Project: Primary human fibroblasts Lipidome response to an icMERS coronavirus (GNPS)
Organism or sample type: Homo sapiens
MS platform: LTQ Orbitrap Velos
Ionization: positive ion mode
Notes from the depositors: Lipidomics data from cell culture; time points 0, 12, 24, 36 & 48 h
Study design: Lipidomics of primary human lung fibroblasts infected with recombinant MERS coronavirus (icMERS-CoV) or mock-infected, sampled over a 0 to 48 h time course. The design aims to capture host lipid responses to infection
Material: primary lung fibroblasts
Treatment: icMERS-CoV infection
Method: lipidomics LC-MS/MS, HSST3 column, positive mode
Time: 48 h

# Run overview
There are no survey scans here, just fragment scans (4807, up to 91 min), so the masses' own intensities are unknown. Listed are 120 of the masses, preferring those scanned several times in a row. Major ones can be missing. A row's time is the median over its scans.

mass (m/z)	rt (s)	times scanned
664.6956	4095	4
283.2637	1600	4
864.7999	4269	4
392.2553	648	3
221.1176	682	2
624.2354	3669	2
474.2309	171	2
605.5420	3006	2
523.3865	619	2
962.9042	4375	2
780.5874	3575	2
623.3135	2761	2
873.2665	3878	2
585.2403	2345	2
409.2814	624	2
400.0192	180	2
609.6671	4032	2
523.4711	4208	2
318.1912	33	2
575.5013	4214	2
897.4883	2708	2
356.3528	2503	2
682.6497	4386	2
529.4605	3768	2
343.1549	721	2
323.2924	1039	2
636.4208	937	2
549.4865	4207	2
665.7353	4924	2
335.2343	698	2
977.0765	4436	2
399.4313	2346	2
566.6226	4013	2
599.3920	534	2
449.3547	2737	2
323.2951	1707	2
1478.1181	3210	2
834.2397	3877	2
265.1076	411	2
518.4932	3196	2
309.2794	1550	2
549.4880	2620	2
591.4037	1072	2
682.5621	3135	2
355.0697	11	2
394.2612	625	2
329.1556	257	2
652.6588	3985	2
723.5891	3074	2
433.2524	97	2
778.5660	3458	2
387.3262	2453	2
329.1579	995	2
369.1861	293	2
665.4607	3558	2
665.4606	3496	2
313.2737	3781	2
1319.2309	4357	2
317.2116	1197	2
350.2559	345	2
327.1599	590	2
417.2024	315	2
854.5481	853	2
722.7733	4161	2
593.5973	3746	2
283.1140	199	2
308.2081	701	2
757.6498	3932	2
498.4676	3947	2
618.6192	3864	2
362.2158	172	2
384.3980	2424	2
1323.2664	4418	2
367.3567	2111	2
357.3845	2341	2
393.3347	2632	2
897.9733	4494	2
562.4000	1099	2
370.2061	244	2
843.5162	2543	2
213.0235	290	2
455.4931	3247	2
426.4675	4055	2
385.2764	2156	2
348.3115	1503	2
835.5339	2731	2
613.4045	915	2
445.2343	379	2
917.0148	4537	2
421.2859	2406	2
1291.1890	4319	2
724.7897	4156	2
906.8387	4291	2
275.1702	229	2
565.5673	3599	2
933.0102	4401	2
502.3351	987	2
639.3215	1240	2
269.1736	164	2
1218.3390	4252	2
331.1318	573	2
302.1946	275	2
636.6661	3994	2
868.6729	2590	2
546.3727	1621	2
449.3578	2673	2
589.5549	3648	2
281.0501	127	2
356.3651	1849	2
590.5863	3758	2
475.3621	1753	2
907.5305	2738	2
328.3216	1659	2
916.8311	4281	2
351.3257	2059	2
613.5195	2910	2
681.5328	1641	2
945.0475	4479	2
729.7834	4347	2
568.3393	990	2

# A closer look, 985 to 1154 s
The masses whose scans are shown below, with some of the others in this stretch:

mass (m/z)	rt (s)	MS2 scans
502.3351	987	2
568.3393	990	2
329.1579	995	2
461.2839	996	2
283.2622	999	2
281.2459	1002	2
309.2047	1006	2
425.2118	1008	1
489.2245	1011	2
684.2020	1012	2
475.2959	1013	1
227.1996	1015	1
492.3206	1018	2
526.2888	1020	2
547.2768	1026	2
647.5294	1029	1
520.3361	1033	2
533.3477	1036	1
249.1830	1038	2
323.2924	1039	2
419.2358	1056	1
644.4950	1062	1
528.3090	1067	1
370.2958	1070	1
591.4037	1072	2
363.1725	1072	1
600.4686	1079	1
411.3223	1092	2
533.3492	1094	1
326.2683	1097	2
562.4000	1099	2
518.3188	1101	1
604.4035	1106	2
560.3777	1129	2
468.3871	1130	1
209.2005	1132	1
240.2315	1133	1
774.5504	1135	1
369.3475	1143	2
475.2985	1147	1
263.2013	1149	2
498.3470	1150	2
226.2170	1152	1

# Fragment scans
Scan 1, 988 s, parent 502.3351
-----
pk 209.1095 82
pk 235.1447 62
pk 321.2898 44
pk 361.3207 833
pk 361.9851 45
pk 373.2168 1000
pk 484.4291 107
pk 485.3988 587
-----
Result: The ion is C26H48NO8+. A better scan would help confirm this. Some main peaks are unassigned, so the spectrum may be mixed.

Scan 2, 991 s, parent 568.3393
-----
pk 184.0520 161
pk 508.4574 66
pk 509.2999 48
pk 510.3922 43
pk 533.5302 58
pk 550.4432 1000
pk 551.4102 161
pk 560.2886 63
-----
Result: The ion is C30H51NO7P+. A better scan would help confirm this. Some main peaks are unassigned, so the spectrum may be mixed.

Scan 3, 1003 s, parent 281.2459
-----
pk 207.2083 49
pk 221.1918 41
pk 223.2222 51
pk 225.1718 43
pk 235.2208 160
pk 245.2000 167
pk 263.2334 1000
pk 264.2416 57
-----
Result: The ion is C18H33O2+. A better scan would help confirm this.

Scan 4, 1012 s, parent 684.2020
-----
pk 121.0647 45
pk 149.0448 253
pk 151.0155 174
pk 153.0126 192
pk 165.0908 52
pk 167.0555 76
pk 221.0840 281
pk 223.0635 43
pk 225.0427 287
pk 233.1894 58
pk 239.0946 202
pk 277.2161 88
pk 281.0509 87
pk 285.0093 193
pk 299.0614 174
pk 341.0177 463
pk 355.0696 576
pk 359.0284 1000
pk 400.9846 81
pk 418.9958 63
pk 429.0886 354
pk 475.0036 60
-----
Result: Likely siloxane background ion.

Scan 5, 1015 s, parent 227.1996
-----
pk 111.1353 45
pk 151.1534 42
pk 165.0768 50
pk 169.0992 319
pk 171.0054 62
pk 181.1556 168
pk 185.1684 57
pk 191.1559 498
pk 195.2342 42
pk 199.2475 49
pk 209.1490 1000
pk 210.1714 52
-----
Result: Ion formula probably C14H27O2+. May be an in-source fragment. Some main peaks are unassigned, so the spectrum may be mixed.

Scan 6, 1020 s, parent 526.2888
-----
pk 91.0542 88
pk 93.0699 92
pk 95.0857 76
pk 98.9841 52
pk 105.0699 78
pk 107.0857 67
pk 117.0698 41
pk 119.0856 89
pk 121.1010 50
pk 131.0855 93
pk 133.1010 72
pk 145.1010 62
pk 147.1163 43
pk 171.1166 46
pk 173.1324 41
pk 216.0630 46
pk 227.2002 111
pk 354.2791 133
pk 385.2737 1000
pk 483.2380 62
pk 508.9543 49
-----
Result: C27H45NO7P+; most likely C27H44NO7P as [M+H]+. No structure assigned. A better scan would help confirm this.
Peak formulas, by exact mass:
91.0542 C7H7+
93.0699 C7H9+
95.0857 C7H11+
98.9841 H4O4P+
105.0699 C8H9+
107.0857 C8H11+
117.0698 C9H9+
119.0856 C9H11+
121.1010 C9H13+
131.0855 C10H11+
133.1010 C10H13+
145.1010 C11H13+
147.1163 C11H15+
171.1166 C13H15+
173.1324 C13H17+
216.0630 C5H15NO6P+
227.2002 C14H27O2+
385.2737 C25H37O3+

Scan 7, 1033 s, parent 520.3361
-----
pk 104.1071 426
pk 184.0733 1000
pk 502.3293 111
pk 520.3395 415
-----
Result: A weak lead: LPC 18:2, C26H50NO7P, [M+H]+.
Peak formulas, by exact mass:
104.1071 C5H14NO+
184.0733 C5H15NO4P+
502.3293 C26H49NO6P+
520.3395 C26H51NO7P+ precursor

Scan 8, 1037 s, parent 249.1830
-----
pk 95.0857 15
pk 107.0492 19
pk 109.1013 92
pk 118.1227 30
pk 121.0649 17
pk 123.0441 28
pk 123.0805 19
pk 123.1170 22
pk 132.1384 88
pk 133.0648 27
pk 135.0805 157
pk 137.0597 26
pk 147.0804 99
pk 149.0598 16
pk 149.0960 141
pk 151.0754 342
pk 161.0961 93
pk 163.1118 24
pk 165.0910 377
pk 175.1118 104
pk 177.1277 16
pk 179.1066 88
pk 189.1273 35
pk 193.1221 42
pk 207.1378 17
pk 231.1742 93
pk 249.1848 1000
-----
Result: C16H25O2+; most likely C16H24O2 as [M+H]+. No structure assigned.
Peak formulas, by exact mass:
95.0857 C7H11+
107.0492 C7H7O+
109.1013 C8H13+
121.0649 C8H9O+
123.0441 C7H7O2+
123.0805 C8H11O+
123.1170 C9H15+
133.0648 C9H9O+
135.0805 C9H11O+
137.0597 C8H9O2+
147.0804 C10H11O+
149.0598 C9H9O2+
149.0960 C10H13O+
151.0754 C9H11O2+
161.0961 C11H13O+
163.1118 C11H15O+
165.0910 C10H13O2+
175.1118 C12H15O+
177.1277 C12H17O+
179.1066 C11H15O2+
189.1273 C13H17O+
193.1221 C12H17O2+
207.1378 C13H19O2+
231.1742 C16H23O+
249.1848 C16H25O2+ precursor

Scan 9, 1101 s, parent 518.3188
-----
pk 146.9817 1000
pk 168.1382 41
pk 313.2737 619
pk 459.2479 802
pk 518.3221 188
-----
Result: A weak lead: LPC 16:0, C24H50NO7P, [M+Na]+.
Peak formulas, by exact mass:
146.9817 C2H5NaO4P+
168.1382 C10H18NO+
313.2737 C19H37O3+
459.2479 C21H41NaO7P+
518.3221 C24H50NNaO7P+ precursor

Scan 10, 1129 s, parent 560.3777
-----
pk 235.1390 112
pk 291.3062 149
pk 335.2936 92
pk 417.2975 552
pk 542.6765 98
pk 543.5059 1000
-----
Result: Ion formula probably C29H54NO9+. A better scan would help confirm this. Some main peaks are unassigned, so the spectrum may be mixed.

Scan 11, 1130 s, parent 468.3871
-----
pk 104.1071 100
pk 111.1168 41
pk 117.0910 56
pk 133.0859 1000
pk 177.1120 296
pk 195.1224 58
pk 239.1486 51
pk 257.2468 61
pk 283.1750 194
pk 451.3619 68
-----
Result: C24H54NO7+; most likely C24H50O7 as [M+NH4]+. No structure assigned. A better scan would help confirm this.
Ranked candidates for C24H50O7 [M+NH4]+:
Hexaethylene glycol monododecyl ether, CCCCCCCCCCCCOCCOCCOCCOCCOCCOCCO (44%)
not listed (56%)
Peak formulas, by exact mass:
111.1168 C8H15+
117.0910 C6H13O2+
195.1224 C8H19O5+
239.1486 C10H23O6+
257.2468 C16H33O2+
283.1750 C12H27O7+
451.3619 C24H51O7+

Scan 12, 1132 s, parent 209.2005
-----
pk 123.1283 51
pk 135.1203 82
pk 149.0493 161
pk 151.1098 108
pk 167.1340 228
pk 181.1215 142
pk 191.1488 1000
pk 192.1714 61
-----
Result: Ion formula probably C13H25N2+. A better scan would help confirm this. Some main peaks are unassigned, so the spectrum may be mixed.

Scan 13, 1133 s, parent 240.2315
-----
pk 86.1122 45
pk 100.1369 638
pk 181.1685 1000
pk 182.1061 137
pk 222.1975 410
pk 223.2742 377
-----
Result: Ion formula probably C15H30NO+. A better scan would help confirm this. Some main peaks are unassigned, so the spectrum may be mixed.

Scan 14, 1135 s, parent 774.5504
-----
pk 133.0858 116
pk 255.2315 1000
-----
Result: Tentatively CCCCCCCCCCCCCC(=O)OCCOCCOCCOCCOCCOCCOCCOCCOCCOCCOCCOCCO or a related isomer (C38H76O14, [M+NH4]+).
Ranked candidates for C38H76O14 [M+NH4]+:
CCCCCCCCCCCCCC(=O)OCCOCCOCCOCCOCCOCCOCCOCCOCCOCCOCCOCCO (32%)
not listed (68%)
Peak formulas, by exact mass:
133.0858 C6H13O3+
255.2315 C16H31O2+

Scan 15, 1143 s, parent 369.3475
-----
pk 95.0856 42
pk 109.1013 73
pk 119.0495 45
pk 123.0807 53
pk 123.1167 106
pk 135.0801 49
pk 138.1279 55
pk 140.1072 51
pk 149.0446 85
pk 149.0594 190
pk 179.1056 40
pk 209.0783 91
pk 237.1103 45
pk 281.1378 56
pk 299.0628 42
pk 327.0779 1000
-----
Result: By mass alone: 138.1279 C9H16N+, 123.1167 C9H15+, 109.1013 C8H13+. Formula: undetermined. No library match.

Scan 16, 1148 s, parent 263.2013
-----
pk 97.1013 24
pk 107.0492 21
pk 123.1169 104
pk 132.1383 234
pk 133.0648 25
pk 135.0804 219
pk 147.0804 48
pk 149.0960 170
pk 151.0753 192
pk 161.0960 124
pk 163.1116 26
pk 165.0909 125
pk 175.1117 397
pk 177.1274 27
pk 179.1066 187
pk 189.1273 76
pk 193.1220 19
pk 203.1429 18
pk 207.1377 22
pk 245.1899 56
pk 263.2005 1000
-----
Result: The ion is C17H27O2+.
Peak formulas, by exact mass:
97.1013 C7H13+
107.0492 C7H7O+
123.1169 C9H15+
133.0648 C9H9O+
135.0804 C9H11O+
147.0804 C10H11O+
149.0960 C10H13O+
151.0753 C9H11O2+
161.0960 C11H13O+
163.1116 C11H15O+
165.0909 C10H13O2+
175.1117 C12H15O+
177.1274 C12H17O+
179.1066 C11H15O2+
189.1273 C13H17O+
193.1220 C12H17O2+
203.1429 C14H19O+
207.1377 C13H19O2+
245.1899 C17H25O+
263.2005 C17H27O2+ precursor

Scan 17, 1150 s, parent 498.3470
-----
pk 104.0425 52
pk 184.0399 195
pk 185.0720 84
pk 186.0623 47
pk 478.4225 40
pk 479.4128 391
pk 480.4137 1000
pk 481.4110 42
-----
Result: Ion formula probably C24H51NO7P+. What was isolated is the M+2 isotope of that ion.

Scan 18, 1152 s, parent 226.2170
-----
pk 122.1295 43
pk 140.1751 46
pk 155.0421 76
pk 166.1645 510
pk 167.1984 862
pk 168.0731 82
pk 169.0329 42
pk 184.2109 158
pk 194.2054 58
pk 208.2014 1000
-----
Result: Ion formula probably C14H28NO+. A better scan would help confirm this. Some main peaks are unassigned, so the spectrum may be mixed.

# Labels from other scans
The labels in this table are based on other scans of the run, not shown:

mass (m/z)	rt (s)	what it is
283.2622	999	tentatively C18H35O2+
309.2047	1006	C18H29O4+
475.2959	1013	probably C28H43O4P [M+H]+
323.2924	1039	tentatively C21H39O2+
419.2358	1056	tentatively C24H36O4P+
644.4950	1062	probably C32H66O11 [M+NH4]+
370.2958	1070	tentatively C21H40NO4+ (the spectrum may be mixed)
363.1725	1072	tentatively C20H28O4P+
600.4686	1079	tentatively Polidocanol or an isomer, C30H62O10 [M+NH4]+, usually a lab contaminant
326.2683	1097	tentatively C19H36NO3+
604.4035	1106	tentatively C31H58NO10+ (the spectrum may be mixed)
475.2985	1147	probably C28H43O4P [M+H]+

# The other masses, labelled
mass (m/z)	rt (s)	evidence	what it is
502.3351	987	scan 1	probably C26H48NO8+ (the spectrum may be mixed), in a PEG-type series, so probably a contaminant
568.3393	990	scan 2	probably C30H51NO7P+ (the spectrum may be mixed)
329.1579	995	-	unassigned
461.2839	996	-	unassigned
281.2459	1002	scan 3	probably C18H33O2+
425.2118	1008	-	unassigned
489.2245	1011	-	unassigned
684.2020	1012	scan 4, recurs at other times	probably a siloxane background ion (perhaps background, or a peak's tail)
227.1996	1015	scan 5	tentatively C14H27O2+ (the spectrum may be mixed)
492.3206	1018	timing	probably [M+NH4]+ of the molecule that gives 475.2959 (C28H43O4P)
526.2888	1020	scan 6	probably C27H44NO7P [M+H]+
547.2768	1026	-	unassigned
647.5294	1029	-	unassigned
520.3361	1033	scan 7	tentatively LPC 18:2, C26H50NO7P [M+H]+
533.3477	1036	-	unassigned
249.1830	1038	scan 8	probably C16H24O2 [M+H]+
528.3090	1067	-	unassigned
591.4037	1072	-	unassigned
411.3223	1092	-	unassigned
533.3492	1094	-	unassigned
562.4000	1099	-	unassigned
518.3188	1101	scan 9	tentatively LPC 16:0, C24H50NO7P [M+Na]+
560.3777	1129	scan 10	tentatively C29H54NO9+ (the spectrum may be mixed)
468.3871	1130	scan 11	probably C24H50O7 [M+NH4]+
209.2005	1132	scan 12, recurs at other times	tentatively C13H25N2+ (the spectrum may be mixed) (perhaps background, or a peak's tail)
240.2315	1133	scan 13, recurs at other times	tentatively C15H30NO+ (the spectrum may be mixed) (perhaps background, or a peak's tail)
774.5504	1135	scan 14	tentatively CCCCCCCCCCCCCC(=O)OCCOCCOCCOCCOCCOCCOCCOCCOCCOCCOCCOCCO or an isomer, C38H76O14 [M+NH4]+, usually a lab contaminant
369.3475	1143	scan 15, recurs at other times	unassigned (perhaps background, or a peak's tail)
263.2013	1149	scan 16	C17H27O2+
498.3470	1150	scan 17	perhaps an isotope peak of C24H51NO7P+
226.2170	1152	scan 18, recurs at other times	tentatively C14H28NO+ (the spectrum may be mixed) (perhaps background, or a peak's tail)

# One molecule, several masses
- At 1013 s, 2 masses probably come from one molecule, C28H43O4P: 475.2959 [M+H]+ and 492.3206 [M+NH4]+.